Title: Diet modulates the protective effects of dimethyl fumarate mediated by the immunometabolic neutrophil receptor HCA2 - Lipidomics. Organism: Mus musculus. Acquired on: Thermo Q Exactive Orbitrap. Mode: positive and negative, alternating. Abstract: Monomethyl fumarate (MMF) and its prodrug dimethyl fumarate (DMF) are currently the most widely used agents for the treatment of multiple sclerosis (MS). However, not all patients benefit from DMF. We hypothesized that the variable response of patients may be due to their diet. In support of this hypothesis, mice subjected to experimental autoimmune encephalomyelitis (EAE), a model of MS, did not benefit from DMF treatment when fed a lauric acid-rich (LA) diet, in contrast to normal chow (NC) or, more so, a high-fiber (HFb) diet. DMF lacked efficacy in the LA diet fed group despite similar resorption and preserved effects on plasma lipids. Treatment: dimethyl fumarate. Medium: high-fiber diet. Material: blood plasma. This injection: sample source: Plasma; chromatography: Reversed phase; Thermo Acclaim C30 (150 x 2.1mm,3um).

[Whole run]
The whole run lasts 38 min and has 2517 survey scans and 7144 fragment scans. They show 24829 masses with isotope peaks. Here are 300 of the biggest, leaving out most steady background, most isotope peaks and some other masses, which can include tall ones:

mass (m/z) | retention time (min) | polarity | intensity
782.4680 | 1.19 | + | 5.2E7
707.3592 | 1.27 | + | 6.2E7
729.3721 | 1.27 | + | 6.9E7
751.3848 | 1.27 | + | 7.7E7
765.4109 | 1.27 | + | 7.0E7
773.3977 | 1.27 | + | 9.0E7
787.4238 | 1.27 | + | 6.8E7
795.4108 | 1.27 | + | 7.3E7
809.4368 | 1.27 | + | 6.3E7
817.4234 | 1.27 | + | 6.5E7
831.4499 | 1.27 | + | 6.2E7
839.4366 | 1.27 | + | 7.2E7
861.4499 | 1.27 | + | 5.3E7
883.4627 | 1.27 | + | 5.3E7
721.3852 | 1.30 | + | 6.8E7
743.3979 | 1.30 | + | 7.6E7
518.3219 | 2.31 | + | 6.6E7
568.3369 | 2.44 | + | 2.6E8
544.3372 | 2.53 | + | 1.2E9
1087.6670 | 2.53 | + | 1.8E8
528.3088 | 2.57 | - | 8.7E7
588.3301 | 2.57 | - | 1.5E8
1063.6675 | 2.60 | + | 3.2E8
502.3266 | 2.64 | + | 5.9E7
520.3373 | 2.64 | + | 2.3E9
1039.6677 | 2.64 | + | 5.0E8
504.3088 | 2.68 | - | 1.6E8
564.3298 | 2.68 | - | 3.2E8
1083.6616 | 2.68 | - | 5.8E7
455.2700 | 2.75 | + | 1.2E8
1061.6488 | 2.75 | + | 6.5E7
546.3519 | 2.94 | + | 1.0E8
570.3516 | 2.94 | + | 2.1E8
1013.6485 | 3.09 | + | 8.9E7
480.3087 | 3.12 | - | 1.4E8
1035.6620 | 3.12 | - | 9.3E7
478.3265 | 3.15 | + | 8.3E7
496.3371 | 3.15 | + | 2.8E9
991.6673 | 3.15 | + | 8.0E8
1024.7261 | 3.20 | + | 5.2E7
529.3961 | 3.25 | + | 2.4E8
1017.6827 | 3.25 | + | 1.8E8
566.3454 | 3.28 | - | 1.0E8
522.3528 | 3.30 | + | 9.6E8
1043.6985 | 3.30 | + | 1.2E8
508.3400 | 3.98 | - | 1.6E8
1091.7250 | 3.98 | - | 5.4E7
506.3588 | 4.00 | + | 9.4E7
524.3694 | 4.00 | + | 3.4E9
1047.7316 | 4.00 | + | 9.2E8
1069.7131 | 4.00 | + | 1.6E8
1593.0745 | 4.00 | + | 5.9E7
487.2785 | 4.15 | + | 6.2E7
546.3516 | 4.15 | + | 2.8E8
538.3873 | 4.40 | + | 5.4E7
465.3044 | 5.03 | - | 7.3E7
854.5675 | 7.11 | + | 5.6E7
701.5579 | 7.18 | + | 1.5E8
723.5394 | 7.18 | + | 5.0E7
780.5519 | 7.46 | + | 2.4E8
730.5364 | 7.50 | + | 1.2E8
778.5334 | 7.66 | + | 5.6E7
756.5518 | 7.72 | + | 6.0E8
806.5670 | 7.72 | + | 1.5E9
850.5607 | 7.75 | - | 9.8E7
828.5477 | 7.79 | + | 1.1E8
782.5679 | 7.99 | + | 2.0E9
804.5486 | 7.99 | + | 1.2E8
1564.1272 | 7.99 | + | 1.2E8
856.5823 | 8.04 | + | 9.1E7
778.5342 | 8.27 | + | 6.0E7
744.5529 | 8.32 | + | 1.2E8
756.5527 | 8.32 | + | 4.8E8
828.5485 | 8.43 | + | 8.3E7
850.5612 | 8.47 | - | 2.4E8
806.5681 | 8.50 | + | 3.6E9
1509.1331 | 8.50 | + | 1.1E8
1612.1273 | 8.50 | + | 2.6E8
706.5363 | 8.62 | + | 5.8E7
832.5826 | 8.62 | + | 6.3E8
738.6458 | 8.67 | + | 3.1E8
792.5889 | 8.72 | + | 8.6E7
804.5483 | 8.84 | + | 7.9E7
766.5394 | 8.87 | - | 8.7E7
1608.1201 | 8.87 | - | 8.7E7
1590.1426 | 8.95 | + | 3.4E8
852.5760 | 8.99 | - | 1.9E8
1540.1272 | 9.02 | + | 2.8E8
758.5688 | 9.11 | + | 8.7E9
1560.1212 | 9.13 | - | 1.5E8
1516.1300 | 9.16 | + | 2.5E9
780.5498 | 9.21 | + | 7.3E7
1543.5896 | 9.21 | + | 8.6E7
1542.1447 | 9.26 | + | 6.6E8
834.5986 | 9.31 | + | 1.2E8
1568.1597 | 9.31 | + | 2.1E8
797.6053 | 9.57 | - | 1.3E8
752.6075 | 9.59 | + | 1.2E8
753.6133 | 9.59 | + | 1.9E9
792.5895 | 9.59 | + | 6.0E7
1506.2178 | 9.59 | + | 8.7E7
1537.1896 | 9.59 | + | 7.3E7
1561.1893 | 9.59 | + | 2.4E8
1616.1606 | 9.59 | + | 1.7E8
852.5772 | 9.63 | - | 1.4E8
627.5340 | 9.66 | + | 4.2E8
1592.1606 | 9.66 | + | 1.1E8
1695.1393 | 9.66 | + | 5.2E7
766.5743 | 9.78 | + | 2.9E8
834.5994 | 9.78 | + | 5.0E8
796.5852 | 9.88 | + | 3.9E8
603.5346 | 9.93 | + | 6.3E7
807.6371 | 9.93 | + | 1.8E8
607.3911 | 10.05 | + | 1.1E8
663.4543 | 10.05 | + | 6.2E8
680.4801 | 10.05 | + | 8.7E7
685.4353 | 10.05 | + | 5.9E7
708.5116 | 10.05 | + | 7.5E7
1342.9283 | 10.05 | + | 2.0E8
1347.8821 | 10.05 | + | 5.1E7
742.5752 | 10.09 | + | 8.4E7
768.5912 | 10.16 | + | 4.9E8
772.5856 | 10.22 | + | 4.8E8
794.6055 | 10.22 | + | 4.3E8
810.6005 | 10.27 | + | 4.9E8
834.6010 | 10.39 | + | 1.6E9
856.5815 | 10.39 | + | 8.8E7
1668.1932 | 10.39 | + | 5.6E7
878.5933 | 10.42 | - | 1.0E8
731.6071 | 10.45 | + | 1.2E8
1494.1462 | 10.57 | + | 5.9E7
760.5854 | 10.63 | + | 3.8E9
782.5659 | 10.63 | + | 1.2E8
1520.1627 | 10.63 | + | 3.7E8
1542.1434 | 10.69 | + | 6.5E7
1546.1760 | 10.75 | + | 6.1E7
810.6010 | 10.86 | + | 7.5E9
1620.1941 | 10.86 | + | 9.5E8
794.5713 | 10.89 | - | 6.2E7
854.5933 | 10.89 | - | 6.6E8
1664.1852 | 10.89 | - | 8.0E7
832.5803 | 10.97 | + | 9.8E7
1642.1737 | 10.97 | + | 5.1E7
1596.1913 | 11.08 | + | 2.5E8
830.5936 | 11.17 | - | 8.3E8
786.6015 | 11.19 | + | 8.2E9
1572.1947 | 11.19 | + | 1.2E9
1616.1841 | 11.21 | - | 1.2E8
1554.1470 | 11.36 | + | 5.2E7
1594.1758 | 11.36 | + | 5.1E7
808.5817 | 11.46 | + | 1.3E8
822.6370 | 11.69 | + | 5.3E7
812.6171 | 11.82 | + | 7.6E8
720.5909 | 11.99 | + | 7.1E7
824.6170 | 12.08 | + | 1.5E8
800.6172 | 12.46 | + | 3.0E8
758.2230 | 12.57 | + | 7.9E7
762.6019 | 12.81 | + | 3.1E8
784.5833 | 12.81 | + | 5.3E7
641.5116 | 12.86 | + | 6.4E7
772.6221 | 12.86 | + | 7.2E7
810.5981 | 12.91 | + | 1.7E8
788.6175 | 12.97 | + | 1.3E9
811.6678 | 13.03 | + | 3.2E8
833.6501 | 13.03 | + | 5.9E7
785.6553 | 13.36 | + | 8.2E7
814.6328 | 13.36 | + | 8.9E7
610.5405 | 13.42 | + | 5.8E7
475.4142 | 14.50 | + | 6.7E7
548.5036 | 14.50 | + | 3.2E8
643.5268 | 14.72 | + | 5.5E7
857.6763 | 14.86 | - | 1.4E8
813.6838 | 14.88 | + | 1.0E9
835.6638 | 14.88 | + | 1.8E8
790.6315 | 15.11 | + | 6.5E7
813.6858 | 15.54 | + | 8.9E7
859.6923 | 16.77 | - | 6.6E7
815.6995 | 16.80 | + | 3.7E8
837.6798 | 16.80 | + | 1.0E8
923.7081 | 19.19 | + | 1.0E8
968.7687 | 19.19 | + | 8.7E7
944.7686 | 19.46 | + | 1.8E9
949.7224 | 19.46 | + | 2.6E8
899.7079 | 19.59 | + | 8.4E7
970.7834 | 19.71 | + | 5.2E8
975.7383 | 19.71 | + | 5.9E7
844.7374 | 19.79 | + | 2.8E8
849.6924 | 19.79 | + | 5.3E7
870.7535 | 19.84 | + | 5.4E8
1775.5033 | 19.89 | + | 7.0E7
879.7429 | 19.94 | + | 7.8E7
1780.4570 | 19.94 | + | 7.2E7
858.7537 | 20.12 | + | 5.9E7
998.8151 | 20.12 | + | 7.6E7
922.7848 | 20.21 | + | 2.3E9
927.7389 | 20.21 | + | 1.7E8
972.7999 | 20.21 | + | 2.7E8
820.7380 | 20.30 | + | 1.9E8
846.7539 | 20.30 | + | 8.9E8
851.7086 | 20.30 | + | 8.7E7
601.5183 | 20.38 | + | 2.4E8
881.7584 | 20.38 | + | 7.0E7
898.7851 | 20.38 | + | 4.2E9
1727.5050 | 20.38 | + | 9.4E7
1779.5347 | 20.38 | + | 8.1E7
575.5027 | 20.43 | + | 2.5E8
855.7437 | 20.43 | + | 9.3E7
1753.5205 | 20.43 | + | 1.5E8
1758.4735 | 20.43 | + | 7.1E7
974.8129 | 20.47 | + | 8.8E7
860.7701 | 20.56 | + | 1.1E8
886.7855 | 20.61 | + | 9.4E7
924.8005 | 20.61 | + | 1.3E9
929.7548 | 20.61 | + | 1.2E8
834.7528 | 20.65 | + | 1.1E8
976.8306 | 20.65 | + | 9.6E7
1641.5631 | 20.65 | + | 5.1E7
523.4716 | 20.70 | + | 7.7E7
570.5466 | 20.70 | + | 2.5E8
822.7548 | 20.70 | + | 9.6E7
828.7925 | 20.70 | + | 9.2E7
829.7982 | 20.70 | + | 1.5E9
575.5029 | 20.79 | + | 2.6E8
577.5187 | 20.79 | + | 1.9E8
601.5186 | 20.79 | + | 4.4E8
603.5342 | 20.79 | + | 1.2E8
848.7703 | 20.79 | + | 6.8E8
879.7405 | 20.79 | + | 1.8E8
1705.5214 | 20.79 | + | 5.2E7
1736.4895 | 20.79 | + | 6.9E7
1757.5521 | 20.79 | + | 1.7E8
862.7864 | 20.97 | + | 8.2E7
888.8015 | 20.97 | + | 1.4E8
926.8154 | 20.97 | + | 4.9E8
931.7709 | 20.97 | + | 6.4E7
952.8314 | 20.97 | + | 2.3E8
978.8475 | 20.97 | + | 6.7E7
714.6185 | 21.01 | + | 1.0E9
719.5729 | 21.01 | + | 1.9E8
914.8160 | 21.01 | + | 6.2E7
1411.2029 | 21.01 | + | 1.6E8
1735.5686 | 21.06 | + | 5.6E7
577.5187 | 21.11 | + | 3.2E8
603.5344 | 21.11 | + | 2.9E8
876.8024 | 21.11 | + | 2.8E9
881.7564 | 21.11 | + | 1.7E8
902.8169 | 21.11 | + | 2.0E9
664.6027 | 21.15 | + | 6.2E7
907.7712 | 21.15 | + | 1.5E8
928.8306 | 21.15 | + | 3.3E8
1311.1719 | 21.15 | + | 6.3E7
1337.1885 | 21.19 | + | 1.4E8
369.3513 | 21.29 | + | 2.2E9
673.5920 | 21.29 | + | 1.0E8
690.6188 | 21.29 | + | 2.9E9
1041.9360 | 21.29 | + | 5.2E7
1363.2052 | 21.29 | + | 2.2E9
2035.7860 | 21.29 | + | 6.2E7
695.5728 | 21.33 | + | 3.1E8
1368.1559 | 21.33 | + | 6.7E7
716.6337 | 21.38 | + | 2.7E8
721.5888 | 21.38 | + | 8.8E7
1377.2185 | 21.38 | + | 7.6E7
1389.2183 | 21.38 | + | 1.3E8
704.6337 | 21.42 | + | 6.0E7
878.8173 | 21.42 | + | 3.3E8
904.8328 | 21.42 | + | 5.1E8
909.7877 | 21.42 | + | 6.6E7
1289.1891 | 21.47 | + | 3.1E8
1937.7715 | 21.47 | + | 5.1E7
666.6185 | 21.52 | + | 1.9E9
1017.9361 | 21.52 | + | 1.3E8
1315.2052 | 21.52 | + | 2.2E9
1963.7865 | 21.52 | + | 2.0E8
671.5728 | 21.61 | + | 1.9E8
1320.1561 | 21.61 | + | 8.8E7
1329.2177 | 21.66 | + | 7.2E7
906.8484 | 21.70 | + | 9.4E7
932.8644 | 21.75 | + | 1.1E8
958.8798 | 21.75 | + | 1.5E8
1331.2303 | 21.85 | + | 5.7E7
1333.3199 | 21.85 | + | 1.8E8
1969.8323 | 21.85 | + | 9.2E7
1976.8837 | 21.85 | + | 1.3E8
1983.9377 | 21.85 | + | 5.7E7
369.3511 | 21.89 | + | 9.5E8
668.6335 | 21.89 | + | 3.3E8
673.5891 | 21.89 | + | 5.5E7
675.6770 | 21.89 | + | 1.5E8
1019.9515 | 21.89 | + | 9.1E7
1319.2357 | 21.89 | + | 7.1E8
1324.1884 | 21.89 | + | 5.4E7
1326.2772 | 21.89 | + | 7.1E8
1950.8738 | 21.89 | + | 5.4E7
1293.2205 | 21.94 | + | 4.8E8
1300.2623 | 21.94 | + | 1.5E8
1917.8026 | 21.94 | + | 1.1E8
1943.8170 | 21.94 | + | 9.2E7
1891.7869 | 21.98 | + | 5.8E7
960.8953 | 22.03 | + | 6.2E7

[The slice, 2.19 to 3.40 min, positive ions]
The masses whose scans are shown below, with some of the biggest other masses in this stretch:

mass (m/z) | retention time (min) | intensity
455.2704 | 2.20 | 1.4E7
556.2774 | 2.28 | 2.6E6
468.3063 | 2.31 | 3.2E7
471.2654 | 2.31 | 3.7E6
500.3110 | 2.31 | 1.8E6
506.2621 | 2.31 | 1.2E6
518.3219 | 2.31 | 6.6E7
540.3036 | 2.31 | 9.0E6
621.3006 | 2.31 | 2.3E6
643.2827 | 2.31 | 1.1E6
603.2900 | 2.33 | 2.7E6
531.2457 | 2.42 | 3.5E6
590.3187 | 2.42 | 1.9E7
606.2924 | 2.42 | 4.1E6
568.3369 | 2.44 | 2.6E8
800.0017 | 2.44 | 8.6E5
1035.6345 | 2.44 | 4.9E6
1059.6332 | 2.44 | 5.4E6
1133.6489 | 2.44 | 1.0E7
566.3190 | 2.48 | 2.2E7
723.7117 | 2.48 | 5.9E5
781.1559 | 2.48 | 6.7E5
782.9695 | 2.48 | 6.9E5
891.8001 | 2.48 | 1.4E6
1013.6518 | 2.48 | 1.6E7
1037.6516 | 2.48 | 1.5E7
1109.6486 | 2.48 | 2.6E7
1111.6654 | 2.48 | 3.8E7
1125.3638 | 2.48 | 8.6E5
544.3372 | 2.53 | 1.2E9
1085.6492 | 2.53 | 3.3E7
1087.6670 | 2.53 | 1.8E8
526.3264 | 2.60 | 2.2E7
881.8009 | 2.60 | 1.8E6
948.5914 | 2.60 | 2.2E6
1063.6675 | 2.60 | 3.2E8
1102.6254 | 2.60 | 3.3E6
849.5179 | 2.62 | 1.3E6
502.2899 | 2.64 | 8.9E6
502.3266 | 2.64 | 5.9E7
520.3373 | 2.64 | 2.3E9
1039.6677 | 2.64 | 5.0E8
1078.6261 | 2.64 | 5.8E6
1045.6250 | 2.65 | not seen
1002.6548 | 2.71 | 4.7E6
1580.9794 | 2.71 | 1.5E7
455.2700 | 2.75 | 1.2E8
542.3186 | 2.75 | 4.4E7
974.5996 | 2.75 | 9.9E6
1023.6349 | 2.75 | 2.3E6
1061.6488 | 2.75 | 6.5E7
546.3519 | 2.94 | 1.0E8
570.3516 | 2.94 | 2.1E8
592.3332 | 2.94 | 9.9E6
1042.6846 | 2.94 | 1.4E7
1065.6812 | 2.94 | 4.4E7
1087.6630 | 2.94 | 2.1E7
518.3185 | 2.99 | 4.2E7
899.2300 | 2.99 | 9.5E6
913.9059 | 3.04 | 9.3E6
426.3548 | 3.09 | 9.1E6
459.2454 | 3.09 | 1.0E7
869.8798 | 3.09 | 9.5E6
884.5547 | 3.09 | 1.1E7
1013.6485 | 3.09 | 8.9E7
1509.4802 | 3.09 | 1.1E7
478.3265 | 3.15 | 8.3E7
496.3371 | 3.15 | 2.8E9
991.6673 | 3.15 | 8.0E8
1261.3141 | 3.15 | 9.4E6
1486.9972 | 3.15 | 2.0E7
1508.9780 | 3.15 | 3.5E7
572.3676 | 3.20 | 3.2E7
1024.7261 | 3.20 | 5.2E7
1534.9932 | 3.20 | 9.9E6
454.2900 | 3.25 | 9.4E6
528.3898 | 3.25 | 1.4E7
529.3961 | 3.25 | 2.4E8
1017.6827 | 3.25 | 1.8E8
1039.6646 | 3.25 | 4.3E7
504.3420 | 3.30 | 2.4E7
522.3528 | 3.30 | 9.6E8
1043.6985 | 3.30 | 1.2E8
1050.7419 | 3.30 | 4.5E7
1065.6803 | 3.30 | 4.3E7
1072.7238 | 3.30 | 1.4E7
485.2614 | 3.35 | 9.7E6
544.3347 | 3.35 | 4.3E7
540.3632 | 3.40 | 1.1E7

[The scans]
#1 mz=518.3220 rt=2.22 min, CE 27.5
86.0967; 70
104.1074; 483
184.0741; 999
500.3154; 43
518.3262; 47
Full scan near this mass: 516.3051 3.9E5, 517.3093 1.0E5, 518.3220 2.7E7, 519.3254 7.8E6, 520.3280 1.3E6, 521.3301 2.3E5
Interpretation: Level 3: LPC 18:3 | C26H48NO7P | [M+H]+.
Peak assignments: m/z 86.0967 C5H12N+; m/z 104.1074 C5H14NO+; m/z 184.0741 C5H15NO4P+; m/z 500.3154 C26H47NO6P+ loss of H2O; m/z 518.3262 precursor

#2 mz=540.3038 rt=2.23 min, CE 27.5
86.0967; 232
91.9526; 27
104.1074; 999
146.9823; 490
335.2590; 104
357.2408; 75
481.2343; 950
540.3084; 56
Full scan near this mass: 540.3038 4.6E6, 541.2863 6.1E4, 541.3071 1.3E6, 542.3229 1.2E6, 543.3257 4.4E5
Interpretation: Elutes with scan 1, and together they fit one molecule, C26H48NO7P, as [M+H]+ there and [M+Na]+ here. So this ion is probably C26H48NNaO7P+.
Peak assignments: m/z 86.0967 C5H12N+; m/z 104.1074 C5H14NO+; m/z 146.9823 C2H5NaO4P+; m/z 481.2343 C23H39NaO7P+ loss of C3H9N; m/z 540.3084 precursor

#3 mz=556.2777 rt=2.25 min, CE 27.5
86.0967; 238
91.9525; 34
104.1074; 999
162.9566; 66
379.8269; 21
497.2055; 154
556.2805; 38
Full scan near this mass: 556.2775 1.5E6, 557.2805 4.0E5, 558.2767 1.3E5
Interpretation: Comes out with scan 1, and the two masses fit one molecule, C26H48NO7P, as [M+H]+ there and [M+K]+ here. Probably LPC 18:3, C26H48NO7P, as [M+K]+. (p = 0.73).
Peak assignments: m/z 86.0967 C5H12N+; m/z 104.1074 C5H14NO+; m/z 162.9566 C2H5KO4P+; m/z 497.2055 C23H39KO7P+ loss of C3H9N; m/z 556.2805 precursor

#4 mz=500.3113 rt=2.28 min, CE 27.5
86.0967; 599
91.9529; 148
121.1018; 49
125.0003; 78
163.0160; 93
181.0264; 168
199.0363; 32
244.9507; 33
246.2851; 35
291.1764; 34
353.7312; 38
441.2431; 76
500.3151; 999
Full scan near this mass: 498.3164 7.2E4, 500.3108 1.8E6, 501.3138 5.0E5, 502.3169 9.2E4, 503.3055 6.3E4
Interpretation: By mass alone: 121.1018 C9H13+, 86.0967 C5H12N+. Tentative formulas, best first: C26H47NO6P+ 0.24.

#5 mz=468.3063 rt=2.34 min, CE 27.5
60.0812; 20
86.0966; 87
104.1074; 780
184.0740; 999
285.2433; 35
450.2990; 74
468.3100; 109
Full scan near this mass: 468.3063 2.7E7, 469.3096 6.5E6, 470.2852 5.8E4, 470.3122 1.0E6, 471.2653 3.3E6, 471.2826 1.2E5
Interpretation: Level 3: LPC 14:0 | C22H46NO7P | [M+H]+.
Peak assignments: m/z 86.0966 C5H12N+; m/z 104.1074 C5H14NO+; m/z 184.0740 C5H15NO4P+; m/z 450.2990 C22H45NO6P+ loss of H2O; m/z 468.3100 precursor

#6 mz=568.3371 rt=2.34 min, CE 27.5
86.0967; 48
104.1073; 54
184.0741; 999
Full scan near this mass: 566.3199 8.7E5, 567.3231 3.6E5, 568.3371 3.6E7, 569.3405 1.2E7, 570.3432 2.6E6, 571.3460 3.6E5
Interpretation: Lipid: LPC 22:6 (C30H50NO7P, [M+H]+).
Peak assignments: m/z 86.0967 C5H12N+; m/z 104.1073 C5H14NO+; m/z 184.0741 C5H15NO4P+

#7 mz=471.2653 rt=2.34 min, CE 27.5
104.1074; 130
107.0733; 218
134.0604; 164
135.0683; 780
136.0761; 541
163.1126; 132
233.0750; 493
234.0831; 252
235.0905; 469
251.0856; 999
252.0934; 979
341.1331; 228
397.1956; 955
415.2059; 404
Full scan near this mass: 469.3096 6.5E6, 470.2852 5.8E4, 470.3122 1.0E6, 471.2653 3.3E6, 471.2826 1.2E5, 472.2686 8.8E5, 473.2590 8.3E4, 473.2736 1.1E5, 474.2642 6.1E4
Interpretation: Losses from the precursor: C4H8 to 415.2059. By mass alone: 104.1074 C5H14NO+.

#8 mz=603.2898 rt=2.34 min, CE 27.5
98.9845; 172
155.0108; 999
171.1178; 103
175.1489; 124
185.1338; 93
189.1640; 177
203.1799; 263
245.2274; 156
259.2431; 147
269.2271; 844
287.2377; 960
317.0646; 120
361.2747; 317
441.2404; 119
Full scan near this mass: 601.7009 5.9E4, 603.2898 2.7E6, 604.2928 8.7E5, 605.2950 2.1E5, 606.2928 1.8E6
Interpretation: Best ion formula, uncertain: C29H48O11P+. (p = 0.69).
Peak assignments: m/z 98.9845 H4O4P+; m/z 155.0108 C3H8O5P+; m/z 171.1178 C13H15+; m/z 175.1489 C13H19+; m/z 185.1338 C14H17+; m/z 189.1640 C14H21+; m/z 203.1799 C15H23+; m/z 245.2274 C18H29+; m/z 259.2431 C19H31+; m/z 269.2271 C20H29+; m/z 287.2377 C20H31O+; m/z 361.2747 C23H37O3+; m/z 441.2404 C23H38O6P+

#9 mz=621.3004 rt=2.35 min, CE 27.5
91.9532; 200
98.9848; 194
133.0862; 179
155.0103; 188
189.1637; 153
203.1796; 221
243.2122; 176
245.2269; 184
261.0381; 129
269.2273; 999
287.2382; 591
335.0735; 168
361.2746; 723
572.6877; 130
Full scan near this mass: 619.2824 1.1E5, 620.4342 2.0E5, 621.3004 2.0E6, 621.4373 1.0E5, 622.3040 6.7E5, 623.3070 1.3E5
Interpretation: Tentative formulas, best first: C29H50O12P+ 0.16.

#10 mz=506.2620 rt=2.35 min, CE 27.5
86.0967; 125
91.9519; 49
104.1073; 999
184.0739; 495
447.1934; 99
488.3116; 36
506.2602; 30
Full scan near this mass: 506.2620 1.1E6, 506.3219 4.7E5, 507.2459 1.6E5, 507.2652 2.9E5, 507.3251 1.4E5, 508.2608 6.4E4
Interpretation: Appears at about the same time as scan 5, and together they fit one molecule, C22H46NO7P, as [M+H]+ there and [M+K]+ here. A weak lead: LPC 14:0, C22H46NO7P, [M+K]+. (p = 0.62).
Peak assignments: m/z 86.0967 C5H12N+; m/z 104.1073 C5H14NO+; m/z 447.1934 C19H37KO7P+ loss of C3H9N; m/z 506.2602 precursor

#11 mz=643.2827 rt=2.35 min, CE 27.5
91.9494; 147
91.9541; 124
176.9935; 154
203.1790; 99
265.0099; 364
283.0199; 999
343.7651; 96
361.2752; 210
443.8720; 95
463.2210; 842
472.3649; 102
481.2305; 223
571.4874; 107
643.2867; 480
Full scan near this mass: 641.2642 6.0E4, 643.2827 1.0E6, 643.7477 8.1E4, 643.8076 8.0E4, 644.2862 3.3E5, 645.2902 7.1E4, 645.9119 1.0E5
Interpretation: A weak lead: LPI 20:4, C29H49O12P, [M+Na]+. A better scan would help confirm this. (p = 0.53).
Peak assignments: m/z 176.9935 C3H7NaO5P+; m/z 643.2867 precursor

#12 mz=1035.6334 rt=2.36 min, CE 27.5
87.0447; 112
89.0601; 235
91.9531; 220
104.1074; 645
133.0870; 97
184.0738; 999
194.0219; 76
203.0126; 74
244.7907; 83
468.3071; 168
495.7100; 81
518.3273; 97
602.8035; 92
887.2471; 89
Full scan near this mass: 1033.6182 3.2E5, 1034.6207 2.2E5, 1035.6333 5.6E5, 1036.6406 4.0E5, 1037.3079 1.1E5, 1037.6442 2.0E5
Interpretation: Best ion formula, uncertain: C52H97N2O14P2+. This ion alone may not settle the call. (p = 0.60).
Peak assignments: m/z 87.0447 C4H7O2+; m/z 104.1074 C5H14NO+; m/z 184.0738 C5H15NO4P+; m/z 194.0219 C5H9NO5P+

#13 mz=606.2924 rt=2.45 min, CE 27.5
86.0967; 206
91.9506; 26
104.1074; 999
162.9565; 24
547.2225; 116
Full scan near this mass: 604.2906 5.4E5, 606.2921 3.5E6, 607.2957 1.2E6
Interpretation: Elutes with scan 6, and the two masses fit one molecule, C30H50NO7P, as [M+H]+ there and [M+K]+ here. Probably LPC 22:6, C30H50NO7P, as [M+K]+. This ion alone may not settle the call. (p = 0.72).
Peak assignments: m/z 86.0967 C5H12N+; m/z 104.1074 C5H14NO+; m/z 547.2225 C27H41KO7P+ loss of C3H9N

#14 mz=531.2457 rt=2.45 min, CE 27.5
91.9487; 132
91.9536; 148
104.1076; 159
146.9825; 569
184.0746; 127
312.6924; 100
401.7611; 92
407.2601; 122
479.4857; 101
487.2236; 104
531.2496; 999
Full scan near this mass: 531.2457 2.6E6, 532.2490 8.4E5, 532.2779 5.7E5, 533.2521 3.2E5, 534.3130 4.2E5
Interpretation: Best ion formula, uncertain: C27H41NaO7P+. This ion alone may not settle the call. (p = 0.90).
Peak assignments: m/z 146.9825 C2H5NaO4P+; m/z 407.2601 C25H36NaO3+; m/z 531.2496 precursor

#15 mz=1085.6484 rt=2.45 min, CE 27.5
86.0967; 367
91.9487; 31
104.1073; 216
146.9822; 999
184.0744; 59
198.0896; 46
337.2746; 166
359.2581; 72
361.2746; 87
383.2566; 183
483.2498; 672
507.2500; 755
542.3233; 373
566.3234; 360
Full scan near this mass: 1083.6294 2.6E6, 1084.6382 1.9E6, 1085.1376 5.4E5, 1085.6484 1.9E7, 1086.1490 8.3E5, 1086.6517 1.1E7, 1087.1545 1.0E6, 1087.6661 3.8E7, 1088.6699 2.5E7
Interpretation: By mass alone: 104.1073 C5H14NO+, 86.0967 C5H12N+.

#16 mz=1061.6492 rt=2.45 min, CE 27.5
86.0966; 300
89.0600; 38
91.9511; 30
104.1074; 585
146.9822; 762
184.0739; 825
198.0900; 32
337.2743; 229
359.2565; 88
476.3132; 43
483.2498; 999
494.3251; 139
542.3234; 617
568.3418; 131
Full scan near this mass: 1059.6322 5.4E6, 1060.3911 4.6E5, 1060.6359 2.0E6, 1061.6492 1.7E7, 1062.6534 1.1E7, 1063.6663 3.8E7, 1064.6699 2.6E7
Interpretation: Best ion formula, uncertain: C52H100N2NaO14P2+. (p = 0.57).
Peak assignments: m/z 86.0966 C5H12N+; m/z 104.1074 C5H14NO+; m/z 146.9822 C2H5NaO4P+

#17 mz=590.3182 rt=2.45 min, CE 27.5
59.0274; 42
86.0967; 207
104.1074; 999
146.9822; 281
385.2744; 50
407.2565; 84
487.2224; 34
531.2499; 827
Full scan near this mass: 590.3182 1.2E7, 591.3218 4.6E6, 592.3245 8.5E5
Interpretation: Comes out with scan 6, and the two masses fit one molecule, C30H50NO7P, as [M+H]+ there and [M+Na]+ here. A weak lead: LPC 22:6, C30H50NO7P, [M+Na]+. (p = 0.67).
Peak assignments: m/z 86.0967 C5H12N+; m/z 104.1074 C5H14NO+; m/z 146.9822 C2H5NaO4P+; m/z 531.2499 C27H41NaO7P+ loss of C3H9N

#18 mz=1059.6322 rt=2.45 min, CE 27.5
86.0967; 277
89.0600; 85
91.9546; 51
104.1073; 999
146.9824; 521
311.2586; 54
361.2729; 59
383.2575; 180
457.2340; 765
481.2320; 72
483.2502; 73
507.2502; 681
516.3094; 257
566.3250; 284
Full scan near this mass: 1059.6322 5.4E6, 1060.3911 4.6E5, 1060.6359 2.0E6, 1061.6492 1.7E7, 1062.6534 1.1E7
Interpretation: By mass alone: 104.1073 C5H14NO+, 89.0600 C4H9O2+, 86.0967 C5H12N+.

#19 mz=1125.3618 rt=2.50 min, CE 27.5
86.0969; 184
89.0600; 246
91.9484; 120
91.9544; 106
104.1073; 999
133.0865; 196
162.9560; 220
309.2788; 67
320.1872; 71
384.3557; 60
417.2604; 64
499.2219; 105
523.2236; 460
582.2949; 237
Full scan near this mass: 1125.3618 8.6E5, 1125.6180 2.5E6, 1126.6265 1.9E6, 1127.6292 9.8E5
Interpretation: By mass alone: 104.1073 C5H14NO+, 89.0600 C4H9O2+, 86.0969 C5H12N+. The spectrum may be mixed.

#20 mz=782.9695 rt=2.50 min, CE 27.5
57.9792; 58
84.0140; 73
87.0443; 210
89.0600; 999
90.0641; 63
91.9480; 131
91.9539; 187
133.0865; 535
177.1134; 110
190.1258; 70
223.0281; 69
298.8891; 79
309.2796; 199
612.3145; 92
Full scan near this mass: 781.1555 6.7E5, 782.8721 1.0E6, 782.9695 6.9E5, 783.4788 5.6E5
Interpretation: By mass alone: 89.0600 C4H9O2+, 87.0443 C4H7O2+. The spectrum may be mixed.

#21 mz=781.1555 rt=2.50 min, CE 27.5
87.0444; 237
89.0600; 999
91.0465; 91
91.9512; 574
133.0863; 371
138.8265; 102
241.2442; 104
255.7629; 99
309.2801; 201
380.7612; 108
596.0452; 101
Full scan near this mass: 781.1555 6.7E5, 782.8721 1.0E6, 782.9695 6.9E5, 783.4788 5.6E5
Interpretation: By mass alone: 89.0600 C4H9O2+, 87.0444 C4H7O2+.

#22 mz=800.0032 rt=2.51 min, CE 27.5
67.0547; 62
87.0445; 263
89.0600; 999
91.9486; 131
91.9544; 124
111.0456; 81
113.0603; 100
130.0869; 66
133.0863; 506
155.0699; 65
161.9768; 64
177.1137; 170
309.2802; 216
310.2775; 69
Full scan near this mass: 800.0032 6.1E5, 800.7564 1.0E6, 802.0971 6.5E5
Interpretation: By mass alone: 111.0456 C6H7O2+, 89.0600 C4H9O2+, 87.0445 C4H7O2+, 67.0547 C5H7+.

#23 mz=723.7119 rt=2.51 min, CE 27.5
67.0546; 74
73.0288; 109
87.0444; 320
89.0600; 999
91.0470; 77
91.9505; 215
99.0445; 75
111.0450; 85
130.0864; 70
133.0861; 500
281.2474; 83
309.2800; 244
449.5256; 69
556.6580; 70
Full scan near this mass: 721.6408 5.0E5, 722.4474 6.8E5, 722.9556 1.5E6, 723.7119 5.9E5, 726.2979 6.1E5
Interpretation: By mass alone: 89.0600 C4H9O2+, 87.0444 C4H7O2+, 73.0288 C3H5O2+, 67.0546 C5H7+.

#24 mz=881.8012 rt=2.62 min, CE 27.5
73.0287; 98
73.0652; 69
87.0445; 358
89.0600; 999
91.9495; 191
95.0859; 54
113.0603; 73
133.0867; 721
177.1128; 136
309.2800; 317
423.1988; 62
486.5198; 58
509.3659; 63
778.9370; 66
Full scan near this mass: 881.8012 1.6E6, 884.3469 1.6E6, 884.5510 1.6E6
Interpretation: By mass alone: 95.0859 C7H11+, 89.0600 C4H9O2+, 87.0445 C4H7O2+, 73.0287 C3H5O2+.

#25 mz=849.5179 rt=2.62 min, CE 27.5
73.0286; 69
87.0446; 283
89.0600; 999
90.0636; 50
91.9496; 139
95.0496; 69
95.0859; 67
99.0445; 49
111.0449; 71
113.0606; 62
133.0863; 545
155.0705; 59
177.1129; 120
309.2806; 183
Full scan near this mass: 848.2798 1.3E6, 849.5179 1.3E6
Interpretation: By mass alone: 95.0859 C7H11+, 89.0600 C4H9O2+, 87.0446 C4H7O2+, 73.0286 C3H5O2+.

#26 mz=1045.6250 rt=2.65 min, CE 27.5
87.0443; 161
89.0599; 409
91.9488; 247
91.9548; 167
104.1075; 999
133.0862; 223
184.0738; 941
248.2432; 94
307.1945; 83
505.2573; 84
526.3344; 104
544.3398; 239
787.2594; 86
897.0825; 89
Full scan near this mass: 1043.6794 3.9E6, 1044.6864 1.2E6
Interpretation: By mass alone: 104.1075 C5H14NO+, 89.0599 C4H9O2+, 87.0443 C4H7O2+.

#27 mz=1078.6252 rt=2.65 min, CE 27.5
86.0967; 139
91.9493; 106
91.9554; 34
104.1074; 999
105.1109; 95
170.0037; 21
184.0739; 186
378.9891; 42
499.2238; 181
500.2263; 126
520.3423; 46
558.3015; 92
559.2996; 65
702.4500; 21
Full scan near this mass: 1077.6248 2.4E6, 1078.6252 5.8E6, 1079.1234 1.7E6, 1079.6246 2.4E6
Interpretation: By mass alone: 104.1074 C5H14NO+, 86.0967 C5H12N+.

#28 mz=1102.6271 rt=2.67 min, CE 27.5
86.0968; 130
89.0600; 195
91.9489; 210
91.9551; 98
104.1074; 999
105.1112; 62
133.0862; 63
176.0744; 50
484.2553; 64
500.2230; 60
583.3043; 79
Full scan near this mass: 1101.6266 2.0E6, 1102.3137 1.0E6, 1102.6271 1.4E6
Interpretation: By mass alone: 104.1074 C5H14NO+, 89.0600 C4H9O2+, 86.0968 C5H12N+.

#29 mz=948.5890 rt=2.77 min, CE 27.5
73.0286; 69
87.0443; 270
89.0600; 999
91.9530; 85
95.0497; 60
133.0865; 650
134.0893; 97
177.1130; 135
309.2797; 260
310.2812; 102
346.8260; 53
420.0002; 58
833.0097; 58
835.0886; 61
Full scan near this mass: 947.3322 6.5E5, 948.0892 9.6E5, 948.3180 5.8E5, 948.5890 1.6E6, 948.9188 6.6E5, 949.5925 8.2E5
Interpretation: By mass alone: 89.0600 C4H9O2+, 87.0443 C4H7O2+, 73.0286 C3H5O2+. The spectrum may be mixed.

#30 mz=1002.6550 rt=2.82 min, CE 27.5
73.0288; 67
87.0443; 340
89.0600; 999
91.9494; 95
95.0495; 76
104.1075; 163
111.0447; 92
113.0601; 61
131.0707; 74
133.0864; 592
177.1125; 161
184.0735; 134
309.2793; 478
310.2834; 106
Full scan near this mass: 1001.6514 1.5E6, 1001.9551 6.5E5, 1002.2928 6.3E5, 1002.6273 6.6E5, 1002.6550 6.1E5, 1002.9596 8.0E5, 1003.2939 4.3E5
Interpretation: By mass alone: 104.1075 C5H14NO+, 89.0600 C4H9O2+, 87.0443 C4H7O2+, 73.0288 C3H5O2+. The spectrum may be mixed.

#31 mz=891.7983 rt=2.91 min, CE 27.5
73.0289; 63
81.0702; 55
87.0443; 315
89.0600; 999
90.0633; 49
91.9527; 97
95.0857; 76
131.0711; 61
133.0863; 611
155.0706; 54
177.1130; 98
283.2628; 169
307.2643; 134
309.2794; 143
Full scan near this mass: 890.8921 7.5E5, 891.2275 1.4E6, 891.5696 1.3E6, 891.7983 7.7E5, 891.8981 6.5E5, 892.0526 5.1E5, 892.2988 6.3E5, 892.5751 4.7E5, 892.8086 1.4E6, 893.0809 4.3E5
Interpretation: By mass alone: 95.0857 C7H11+, 89.0600 C4H9O2+, 87.0443 C4H7O2+, 81.0702 C6H9+, 73.0289 C3H5O2+. The spectrum may be mixed.

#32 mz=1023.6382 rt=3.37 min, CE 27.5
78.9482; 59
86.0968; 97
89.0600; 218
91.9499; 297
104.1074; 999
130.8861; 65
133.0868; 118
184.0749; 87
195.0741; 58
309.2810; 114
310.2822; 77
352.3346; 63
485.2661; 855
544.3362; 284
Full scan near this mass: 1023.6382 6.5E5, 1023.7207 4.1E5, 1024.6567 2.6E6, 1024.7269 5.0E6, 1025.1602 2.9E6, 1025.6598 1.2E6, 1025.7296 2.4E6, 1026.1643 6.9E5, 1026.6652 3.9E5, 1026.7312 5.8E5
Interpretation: By mass alone: 104.1074 C5H14NO+, 89.0600 C4H9O2+, 86.0968 C5H12N+.

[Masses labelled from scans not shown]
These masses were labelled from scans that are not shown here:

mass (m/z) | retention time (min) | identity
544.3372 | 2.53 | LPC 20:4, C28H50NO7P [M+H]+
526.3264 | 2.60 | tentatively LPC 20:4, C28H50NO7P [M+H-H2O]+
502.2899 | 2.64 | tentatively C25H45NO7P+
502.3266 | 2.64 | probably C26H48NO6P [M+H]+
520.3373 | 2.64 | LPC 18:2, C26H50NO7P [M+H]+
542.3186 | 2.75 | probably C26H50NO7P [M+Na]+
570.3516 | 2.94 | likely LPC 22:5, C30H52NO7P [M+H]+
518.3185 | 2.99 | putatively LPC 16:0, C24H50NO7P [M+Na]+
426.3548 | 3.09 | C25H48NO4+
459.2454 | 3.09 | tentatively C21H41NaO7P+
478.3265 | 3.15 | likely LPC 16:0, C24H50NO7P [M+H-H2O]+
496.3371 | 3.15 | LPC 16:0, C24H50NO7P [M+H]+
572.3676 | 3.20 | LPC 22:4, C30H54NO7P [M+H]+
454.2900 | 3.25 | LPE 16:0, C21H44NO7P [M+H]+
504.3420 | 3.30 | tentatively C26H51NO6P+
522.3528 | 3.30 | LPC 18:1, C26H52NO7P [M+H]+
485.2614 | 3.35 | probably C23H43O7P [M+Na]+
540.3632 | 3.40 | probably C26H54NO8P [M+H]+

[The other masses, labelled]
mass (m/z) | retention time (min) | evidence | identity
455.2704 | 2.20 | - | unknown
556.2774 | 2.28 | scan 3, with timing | probably [M+K]+ of the molecule that gives 518.3219 (LPC 18:3)
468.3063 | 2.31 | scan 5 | LPC 14:0, C22H46NO7P [M+H]+
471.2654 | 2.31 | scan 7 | unknown
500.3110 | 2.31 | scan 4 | unknown
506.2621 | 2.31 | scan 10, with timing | probably [M+K]+ of the molecule that gives 468.3063 (LPC 14:0)
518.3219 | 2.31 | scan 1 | LPC 18:3, C26H48NO7P [M+H]+
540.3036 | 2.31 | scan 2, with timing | probably [M+Na]+ of the molecule that gives 518.3219 (LPC 18:3)
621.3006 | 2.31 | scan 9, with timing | probably [M+H]+ of the molecule that gives 643.2827 (tentatively LPI 20:4)
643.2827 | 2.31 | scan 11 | tentatively LPI 20:4, C29H49O12P [M+Na]+
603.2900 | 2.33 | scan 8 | tentatively C29H48O11P+
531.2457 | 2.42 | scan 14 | tentatively C27H41NaO7P+
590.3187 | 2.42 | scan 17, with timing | probably [M+Na]+ of the molecule that gives 568.3369 (LPC 22:6)
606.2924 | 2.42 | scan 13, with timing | probably [M+K]+ of the molecule that gives 568.3369 (LPC 22:6)
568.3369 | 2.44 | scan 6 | LPC 22:6, C30H50NO7P [M+H]+
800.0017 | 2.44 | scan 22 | unknown
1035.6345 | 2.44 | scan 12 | tentatively C52H97N2O14P2+
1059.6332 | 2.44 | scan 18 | unknown
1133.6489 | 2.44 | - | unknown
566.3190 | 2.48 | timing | probably [M+Na]+ of the molecule that gives 544.3372 (LPC 20:4)
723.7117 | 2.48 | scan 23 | unknown
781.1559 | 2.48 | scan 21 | unknown
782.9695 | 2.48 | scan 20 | unknown
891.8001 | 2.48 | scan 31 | unknown
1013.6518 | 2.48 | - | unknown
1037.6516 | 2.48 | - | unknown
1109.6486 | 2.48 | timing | probably [2M+Na]+ of the molecule that gives 544.3372 (LPC 20:4)
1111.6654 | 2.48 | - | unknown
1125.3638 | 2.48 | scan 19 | unknown
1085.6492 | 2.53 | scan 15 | unknown
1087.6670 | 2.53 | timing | probably [2M+H]+ of the molecule that gives 544.3372 (LPC 20:4)
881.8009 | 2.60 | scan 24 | unknown
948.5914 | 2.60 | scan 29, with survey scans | probably an isotope peak of 948.0906
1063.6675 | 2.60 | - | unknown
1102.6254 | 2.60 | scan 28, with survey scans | probably an isotope peak of 1101.6221
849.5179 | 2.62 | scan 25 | unknown
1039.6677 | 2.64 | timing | probably [2M+H]+ of the molecule that gives 520.3373 (LPC 18:2)
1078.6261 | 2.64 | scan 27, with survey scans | probably an isotope peak of 1077.6223
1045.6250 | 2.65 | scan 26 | unknown
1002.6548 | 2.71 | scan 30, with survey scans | probably an isotope peak of 1001.6521
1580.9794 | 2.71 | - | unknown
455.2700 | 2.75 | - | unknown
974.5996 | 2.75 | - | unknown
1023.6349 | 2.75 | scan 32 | unknown
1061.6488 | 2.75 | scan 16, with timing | probably [2M+Na]+ of the molecule that gives 542.3186 (C26H50NO7P)
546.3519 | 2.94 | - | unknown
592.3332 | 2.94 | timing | probably [M+Na]+ of the molecule that gives 570.3516 (likely LPC 22:5)
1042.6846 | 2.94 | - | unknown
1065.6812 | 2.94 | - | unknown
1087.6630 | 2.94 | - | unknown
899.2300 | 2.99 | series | probably an ethoxylated polymer, in a series with steps of C2H4O
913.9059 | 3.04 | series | probably an ethoxylated polymer, in a series with steps of C2H4O
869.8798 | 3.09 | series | probably an ethoxylated polymer, in a series with steps of C2H4O
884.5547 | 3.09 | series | probably an ethoxylated polymer, in a series with steps of C2H4O
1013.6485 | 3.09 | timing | probably [2M+Na]+ of the molecule that gives 496.3371 (LPC 16:0)
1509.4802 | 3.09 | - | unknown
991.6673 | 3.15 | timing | probably [2M+H]+ of the molecule that gives 496.3371 (LPC 16:0)
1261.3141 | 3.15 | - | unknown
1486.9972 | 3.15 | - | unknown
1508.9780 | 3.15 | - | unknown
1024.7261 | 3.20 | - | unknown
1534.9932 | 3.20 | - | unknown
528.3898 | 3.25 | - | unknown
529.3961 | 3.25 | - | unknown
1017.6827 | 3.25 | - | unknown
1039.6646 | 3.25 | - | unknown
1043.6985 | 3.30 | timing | probably [2M+H]+ of the molecule that gives 522.3528 (LPC 18:1)
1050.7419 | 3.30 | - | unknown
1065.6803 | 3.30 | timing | probably [2M+Na]+ of the molecule that gives 522.3528 (LPC 18:1)
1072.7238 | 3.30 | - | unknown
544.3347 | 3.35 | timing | probably [M+Na]+ of the molecule that gives 522.3528 (LPC 18:1)

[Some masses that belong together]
- At 2.31 min, 3 masses probably come from one molecule, LPC 18:3 (C26H48NO7P): 518.3219 [M+H]+, 540.3036 [M+Na]+ and 556.2774 [M+K]+.
- At 2.31 min, 2 masses probably come from one molecule, LPC 14:0 (C22H46NO7P): 468.3063 [M+H]+ and 506.2621 [M+K]+.
- At 2.31 min, 2 masses probably come from one molecule, tentatively LPI 20:4 (C29H49O12P): 643.2827 [M+Na]+ and 621.3006 [M+H]+.
- At 2.44 min, 3 masses probably come from one molecule, LPC 22:6 (C30H50NO7P): 568.3369 [M+H]+, 590.3187 [M+Na]+ and 606.2924 [M+K]+.
- At 2.53 min, 4 masses probably come from one molecule, LPC 20:4 (C28H50NO7P): 544.3372 [M+H]+, 566.3190 [M+Na]+, 1087.6670 [2M+H]+ and 1109.6486 [2M+Na]+.
- At 2.64 min, 2 masses probably come from one molecule, LPC 18:2 (C26H50NO7P): 520.3373 [M+H]+ and 1039.6677 [2M+H]+.
- At 2.75 min, 2 masses probably come from one molecule, C26H50NO7P: 542.3186 [M+Na]+ and 1061.6488 [2M+Na]+.
- At 2.94 min, 2 masses probably come from one molecule, likely LPC 22:5 (C30H52NO7P): 570.3516 [M+H]+ and 592.3332 [M+Na]+.
- At 3.15 min, 3 masses probably come from one molecule, LPC 16:0 (C24H50NO7P): 496.3371 [M+H]+, 991.6673 [2M+H]+ and 1013.6485 [2M+Na]+.
- At 3.30 min, 4 masses probably come from one molecule, LPC 18:1 (C26H52NO7P): 522.3528 [M+H]+, 544.3347 [M+Na]+, 1043.6985 [2M+H]+ and 1065.6803 [2M+Na]+.